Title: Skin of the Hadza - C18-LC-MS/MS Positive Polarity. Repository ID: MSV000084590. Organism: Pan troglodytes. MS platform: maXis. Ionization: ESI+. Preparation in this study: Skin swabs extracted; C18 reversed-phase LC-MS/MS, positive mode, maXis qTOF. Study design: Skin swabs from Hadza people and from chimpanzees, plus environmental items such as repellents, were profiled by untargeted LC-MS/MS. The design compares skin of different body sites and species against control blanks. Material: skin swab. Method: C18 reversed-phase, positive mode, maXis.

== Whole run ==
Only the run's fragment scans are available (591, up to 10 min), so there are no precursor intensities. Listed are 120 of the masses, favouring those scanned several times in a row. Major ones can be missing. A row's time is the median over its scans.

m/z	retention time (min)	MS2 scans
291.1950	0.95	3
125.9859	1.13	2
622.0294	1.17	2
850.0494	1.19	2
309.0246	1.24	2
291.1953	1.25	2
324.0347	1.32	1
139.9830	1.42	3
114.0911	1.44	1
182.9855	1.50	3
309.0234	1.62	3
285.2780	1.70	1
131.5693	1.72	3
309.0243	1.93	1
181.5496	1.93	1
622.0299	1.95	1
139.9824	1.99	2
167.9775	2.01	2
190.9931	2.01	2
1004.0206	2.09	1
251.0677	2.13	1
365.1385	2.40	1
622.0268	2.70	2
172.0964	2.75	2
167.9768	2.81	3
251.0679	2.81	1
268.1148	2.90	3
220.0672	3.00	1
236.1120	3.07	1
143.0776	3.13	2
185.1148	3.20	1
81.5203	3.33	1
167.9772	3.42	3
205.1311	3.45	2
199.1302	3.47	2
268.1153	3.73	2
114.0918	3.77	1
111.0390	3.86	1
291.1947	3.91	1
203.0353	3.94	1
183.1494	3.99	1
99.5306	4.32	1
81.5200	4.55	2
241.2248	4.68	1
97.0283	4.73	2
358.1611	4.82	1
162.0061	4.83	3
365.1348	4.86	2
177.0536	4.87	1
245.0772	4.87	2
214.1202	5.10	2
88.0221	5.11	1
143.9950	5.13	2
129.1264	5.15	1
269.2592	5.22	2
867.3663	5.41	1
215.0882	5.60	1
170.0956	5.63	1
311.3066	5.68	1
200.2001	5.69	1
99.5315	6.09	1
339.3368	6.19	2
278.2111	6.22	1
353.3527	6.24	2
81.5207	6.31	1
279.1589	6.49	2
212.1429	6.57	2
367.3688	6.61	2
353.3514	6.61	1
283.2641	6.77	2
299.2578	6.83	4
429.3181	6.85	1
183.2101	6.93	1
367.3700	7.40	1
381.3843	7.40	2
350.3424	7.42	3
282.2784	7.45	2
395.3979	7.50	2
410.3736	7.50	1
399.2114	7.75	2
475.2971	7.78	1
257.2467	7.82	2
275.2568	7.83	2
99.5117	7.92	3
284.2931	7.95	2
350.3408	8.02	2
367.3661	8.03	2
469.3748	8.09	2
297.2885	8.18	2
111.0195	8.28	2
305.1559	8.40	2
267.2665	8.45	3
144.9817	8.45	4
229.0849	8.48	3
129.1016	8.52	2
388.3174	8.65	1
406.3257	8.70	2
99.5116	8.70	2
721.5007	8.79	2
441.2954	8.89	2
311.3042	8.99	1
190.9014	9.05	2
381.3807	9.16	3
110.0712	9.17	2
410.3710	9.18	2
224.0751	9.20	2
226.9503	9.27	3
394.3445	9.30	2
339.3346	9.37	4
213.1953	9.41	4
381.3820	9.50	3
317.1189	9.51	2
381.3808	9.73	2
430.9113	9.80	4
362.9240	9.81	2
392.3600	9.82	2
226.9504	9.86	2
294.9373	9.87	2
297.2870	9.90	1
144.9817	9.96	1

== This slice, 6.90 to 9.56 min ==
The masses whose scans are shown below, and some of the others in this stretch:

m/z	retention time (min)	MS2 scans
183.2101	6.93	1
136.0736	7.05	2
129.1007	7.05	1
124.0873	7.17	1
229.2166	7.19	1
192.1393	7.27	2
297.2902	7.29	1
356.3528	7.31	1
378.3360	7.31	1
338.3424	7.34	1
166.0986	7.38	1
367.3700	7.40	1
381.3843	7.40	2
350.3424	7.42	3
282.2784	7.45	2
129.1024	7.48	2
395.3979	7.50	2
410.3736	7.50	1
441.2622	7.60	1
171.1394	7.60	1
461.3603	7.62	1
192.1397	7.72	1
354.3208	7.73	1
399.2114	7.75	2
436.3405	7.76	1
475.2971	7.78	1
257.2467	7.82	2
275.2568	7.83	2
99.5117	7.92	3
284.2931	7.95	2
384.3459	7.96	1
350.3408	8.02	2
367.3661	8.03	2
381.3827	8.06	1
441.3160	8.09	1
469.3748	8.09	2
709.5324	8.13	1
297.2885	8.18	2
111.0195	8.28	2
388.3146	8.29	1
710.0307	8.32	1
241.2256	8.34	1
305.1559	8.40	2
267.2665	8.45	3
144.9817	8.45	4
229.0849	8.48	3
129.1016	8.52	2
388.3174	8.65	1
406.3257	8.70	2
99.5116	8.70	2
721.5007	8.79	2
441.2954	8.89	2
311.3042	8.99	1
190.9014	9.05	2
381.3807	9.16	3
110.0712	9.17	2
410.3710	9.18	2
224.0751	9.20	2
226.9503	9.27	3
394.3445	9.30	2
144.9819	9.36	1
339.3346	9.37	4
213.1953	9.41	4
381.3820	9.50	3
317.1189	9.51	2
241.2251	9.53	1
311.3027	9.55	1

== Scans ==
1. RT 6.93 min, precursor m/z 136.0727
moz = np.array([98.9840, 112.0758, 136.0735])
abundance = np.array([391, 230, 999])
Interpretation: Ion formula probably C6H11NNaO+. A better scan would help confirm this.

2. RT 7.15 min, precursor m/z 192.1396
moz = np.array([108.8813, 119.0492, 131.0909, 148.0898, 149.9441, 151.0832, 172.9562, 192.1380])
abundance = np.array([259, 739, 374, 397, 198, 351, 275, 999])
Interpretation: Ion formula probably C12H18NO+.

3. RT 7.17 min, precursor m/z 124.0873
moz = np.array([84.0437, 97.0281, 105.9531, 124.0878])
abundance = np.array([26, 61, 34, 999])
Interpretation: Ion C6H10N3+, likely [M+H]+ of C6H9N3; structure open.

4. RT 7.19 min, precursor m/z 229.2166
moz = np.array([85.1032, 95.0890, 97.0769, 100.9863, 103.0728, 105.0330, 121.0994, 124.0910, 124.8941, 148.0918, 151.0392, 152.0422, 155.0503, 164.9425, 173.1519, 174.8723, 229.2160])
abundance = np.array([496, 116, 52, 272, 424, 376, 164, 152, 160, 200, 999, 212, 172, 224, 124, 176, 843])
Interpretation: Ion formula probably C14H29O2+. A better scan would help confirm this.

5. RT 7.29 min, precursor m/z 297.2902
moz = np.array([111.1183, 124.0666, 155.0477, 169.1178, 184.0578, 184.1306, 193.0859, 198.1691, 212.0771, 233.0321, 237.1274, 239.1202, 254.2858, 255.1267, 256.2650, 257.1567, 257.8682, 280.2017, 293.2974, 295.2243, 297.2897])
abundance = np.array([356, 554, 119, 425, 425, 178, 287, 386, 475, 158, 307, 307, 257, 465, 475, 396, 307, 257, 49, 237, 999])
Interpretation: Precursor loses HNCO to 254.2858. Small ions: 111.1183 C8H15+. No confident formula. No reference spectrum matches.

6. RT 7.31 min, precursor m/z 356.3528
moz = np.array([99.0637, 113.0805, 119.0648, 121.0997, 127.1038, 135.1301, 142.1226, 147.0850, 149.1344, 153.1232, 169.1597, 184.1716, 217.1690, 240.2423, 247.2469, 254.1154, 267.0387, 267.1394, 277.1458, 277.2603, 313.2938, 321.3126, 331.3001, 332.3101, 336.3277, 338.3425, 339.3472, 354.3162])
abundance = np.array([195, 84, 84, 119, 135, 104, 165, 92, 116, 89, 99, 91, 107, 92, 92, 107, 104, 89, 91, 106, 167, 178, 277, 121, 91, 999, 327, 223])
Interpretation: Ion formula C22H46NO2+; adduct and structure open.

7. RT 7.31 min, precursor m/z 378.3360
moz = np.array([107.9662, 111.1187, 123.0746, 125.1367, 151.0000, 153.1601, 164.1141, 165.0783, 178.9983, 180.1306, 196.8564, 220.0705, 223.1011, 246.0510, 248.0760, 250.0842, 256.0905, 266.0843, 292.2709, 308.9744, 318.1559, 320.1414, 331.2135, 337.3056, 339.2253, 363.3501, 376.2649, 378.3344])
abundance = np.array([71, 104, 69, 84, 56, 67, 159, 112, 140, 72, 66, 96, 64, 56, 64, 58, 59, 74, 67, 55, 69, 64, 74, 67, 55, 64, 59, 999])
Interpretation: Ion formula C22H45NNaO2+; adduct and structure open. Another ion of the same compound would help confirm this.

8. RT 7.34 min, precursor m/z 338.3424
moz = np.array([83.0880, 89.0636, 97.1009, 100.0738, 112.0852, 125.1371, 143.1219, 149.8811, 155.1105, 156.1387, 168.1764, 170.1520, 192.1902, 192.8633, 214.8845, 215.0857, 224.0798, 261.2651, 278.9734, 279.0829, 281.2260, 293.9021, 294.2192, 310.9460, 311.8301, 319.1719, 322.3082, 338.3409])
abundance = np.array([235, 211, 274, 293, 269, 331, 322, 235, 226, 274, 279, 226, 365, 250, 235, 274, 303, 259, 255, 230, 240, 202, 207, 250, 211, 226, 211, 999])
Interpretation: Ion formula probably C22H44NO+. Some main peaks are unassigned, so the spectrum may be mixed.

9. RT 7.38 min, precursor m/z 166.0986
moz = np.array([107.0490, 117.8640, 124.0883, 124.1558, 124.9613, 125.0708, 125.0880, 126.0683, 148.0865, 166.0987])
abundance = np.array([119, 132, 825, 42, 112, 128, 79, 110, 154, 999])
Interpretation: Ion C8H12N3O+, likely [M+H]+ of C8H11N3O; structure open. Estimated probability 0.95. Likely class: Organonitrogen compounds.
Candidates for C8H11N3O [M+H]+, with the chance of each: N-(4,6-dimethylpyrimidin-2-yl)acetamide, CC(=O)Nc1nc(C)cc(C)n1, p=5% | N-(2,5-dimethylpyrimidin-4-yl)acetamide, CC(=O)Nc1nc(C)ncc1C (in silico), p=5% | not listed, p=90%
Assigned peaks: 107.0490: C7H7O+ | 124.0883: C6H10N3+ | 125.0708: C6H9N2O+ | 148.0865: C8H10N3+ | 166.0987: C8H12N3O+ (precursor)

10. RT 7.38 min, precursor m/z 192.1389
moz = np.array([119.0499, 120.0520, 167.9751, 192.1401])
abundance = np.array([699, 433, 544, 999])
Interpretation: Ion formula C12H18NO+; adduct and structure open.

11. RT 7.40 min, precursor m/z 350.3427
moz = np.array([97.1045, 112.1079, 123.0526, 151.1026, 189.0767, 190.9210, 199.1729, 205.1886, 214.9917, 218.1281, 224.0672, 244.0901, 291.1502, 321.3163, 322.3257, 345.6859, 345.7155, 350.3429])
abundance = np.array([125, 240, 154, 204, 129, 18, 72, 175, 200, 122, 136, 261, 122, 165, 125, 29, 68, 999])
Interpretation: Ion formula probably C23H44NO+. Another ion of the same compound would help confirm this.

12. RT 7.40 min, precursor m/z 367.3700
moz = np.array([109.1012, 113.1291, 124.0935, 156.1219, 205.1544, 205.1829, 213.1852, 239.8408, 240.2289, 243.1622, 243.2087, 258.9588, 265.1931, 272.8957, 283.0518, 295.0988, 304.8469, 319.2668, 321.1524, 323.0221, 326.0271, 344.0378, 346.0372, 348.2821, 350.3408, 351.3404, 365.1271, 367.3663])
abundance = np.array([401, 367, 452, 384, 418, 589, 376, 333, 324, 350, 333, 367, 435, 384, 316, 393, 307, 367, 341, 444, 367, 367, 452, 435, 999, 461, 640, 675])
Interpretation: Ion formula probably C23H47N2O+. Some main peaks are unassigned, so the spectrum may be mixed.

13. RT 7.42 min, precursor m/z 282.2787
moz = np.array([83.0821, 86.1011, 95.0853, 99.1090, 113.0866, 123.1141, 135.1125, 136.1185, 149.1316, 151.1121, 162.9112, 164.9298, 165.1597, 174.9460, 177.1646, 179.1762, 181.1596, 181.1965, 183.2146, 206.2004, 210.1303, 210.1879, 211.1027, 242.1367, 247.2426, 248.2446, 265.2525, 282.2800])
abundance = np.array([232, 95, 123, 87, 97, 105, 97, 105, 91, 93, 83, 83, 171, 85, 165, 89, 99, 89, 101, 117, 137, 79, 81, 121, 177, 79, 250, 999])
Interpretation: Ion formula probably C18H36NO+.

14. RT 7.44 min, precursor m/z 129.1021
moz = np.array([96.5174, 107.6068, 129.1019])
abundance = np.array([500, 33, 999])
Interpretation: Ion formula probably C6H13N2O+. A better scan would help confirm this.

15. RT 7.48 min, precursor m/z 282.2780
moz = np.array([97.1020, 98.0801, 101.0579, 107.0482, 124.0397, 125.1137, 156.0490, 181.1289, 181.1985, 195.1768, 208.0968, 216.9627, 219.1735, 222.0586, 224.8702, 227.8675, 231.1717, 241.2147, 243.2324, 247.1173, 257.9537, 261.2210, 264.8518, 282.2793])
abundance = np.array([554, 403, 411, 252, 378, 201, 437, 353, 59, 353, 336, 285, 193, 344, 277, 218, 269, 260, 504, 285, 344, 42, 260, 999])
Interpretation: Ion formula probably C18H36NO+. A better scan would help confirm this. Some main peaks are unassigned, so the spectrum may be mixed.

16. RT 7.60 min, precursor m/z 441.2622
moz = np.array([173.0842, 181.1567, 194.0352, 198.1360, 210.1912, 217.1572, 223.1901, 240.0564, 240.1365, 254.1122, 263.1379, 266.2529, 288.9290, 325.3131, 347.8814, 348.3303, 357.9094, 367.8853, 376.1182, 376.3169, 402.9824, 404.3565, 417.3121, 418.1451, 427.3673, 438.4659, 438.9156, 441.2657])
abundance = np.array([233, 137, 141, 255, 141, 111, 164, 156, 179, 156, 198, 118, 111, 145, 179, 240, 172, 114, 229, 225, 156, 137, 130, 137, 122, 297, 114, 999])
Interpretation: Ion formula probably C22H42KO6+. Another ion of the same compound would help confirm this. Some main peaks are unassigned, so the spectrum may be mixed.

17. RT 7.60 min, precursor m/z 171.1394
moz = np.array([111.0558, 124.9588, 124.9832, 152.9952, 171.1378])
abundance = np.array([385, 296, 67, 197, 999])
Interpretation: Ion formula probably C10H19O2+. A better scan would help confirm this.

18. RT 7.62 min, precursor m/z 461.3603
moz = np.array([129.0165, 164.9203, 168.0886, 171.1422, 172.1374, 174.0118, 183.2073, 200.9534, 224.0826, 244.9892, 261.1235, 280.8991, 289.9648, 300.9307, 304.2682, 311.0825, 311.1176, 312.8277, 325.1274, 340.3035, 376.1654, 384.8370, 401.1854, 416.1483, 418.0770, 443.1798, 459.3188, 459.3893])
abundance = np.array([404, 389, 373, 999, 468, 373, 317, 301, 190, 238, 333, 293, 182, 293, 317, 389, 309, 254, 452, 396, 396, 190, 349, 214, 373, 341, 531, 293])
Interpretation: Ion formula probably C24H49N2O6+. Another ion of the same compound would help confirm this. Some main peaks are unassigned, so the spectrum may be mixed.

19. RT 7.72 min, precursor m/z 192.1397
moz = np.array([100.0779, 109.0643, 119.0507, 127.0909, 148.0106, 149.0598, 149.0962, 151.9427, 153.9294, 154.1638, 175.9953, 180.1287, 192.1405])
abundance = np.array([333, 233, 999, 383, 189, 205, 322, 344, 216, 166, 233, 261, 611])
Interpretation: Ion formula C12H18NO+; adduct and structure open.

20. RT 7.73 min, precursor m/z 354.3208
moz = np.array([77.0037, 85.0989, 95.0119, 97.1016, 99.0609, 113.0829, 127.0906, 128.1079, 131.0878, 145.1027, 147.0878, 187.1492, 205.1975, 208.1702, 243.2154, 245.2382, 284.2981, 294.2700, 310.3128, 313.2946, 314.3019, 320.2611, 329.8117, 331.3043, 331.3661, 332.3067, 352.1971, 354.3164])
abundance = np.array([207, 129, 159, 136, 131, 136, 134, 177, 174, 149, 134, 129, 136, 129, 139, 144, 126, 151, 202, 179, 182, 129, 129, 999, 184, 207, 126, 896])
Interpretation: Small ions: 145.1027 C11H13+, 97.1016 C7H13+. No confident formula. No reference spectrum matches.

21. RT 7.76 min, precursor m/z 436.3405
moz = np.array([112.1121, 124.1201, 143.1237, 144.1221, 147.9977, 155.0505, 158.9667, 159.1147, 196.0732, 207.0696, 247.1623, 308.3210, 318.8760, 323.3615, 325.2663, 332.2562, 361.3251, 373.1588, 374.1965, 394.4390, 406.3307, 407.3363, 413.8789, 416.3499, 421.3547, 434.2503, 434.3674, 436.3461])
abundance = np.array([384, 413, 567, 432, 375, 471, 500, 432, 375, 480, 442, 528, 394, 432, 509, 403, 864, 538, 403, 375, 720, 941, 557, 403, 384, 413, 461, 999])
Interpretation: Precursor loses CH2O to 406.3307. Small ions: 112.1121 C7H14N+. No confident formula. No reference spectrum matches.

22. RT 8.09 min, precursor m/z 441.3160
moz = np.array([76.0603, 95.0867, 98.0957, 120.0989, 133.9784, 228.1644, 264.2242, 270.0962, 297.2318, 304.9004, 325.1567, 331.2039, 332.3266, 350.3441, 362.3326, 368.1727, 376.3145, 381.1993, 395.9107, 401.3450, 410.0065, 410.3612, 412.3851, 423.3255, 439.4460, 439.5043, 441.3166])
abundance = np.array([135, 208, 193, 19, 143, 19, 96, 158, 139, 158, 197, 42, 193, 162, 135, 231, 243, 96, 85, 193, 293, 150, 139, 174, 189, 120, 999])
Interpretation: Small ions: 98.0957 C6H12N+, 95.0867 C7H11+. No confident formula. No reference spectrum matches.

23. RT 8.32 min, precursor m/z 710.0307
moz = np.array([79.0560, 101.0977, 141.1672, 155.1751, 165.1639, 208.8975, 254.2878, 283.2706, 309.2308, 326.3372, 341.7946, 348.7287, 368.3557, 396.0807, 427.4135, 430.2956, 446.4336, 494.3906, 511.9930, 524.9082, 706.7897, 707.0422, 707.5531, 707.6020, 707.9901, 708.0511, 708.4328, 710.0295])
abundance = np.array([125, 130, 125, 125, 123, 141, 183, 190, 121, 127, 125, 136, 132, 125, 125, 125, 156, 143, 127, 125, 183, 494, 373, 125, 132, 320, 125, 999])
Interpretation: Small ions: 101.0977 C6H13O+. No confident formula. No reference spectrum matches.

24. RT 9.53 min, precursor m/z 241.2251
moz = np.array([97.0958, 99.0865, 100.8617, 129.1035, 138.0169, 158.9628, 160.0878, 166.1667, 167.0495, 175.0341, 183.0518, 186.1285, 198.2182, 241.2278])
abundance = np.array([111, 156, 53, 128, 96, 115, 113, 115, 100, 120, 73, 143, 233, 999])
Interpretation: Precursor loses HNCO to 198.2182. No confident formula. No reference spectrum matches.

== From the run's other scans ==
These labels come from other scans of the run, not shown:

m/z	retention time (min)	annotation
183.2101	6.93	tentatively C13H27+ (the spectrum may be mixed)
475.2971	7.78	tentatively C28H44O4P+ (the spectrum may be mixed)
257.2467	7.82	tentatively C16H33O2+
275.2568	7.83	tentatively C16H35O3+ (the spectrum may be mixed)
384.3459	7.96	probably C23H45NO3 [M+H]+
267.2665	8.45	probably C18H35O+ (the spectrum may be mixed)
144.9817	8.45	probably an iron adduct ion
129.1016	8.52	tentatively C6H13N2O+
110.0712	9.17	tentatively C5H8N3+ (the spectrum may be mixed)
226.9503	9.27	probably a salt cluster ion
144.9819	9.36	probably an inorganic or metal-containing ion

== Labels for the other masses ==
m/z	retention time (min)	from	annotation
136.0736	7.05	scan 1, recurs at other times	tentatively C6H11NNaO+ (perhaps background, or a peak's tail)
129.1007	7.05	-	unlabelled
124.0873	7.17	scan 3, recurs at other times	probably C6H9N3 [M+H]+ (perhaps background, or a peak's tail)
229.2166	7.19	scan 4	tentatively C14H29O2+
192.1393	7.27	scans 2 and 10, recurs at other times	tentatively C12H18NO+ (perhaps background, or a peak's tail)
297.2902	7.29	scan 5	unlabelled
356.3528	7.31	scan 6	probably C22H46NO2+
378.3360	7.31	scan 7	probably C22H45NNaO2+
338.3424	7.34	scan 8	tentatively C22H44NO+ (the spectrum may be mixed)
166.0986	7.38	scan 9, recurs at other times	probably C8H11N3O [M+H]+ (perhaps background, or a peak's tail)
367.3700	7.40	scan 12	tentatively C23H47N2O+ (the spectrum may be mixed)
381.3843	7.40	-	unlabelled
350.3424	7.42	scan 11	tentatively C23H44NO+
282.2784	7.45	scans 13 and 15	tentatively C18H36NO+
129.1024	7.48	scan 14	tentatively C6H13N2O+
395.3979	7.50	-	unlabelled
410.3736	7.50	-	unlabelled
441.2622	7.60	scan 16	tentatively C22H42KO6+ (the spectrum may be mixed)
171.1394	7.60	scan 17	tentatively C10H19O2+
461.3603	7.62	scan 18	tentatively C24H49N2O6+ (the spectrum may be mixed)
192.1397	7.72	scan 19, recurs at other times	probably C12H18NO+ (perhaps background, or a peak's tail)
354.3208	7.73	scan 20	unlabelled
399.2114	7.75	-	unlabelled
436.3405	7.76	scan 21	unlabelled
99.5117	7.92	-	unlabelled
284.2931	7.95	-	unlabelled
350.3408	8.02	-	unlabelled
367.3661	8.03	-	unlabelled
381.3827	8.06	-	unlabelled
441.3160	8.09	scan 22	unlabelled
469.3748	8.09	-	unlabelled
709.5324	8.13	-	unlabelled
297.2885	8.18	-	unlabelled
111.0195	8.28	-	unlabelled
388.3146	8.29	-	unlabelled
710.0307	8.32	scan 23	unlabelled
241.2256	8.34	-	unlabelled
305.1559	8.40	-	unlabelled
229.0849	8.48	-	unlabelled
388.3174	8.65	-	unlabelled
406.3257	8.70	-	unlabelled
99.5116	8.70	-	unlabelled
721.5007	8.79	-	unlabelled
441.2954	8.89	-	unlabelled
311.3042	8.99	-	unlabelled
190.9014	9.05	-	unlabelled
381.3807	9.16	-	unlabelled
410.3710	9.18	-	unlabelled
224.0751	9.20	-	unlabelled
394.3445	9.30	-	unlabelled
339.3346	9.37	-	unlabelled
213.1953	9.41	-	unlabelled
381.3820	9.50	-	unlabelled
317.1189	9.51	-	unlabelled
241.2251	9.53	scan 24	unlabelled
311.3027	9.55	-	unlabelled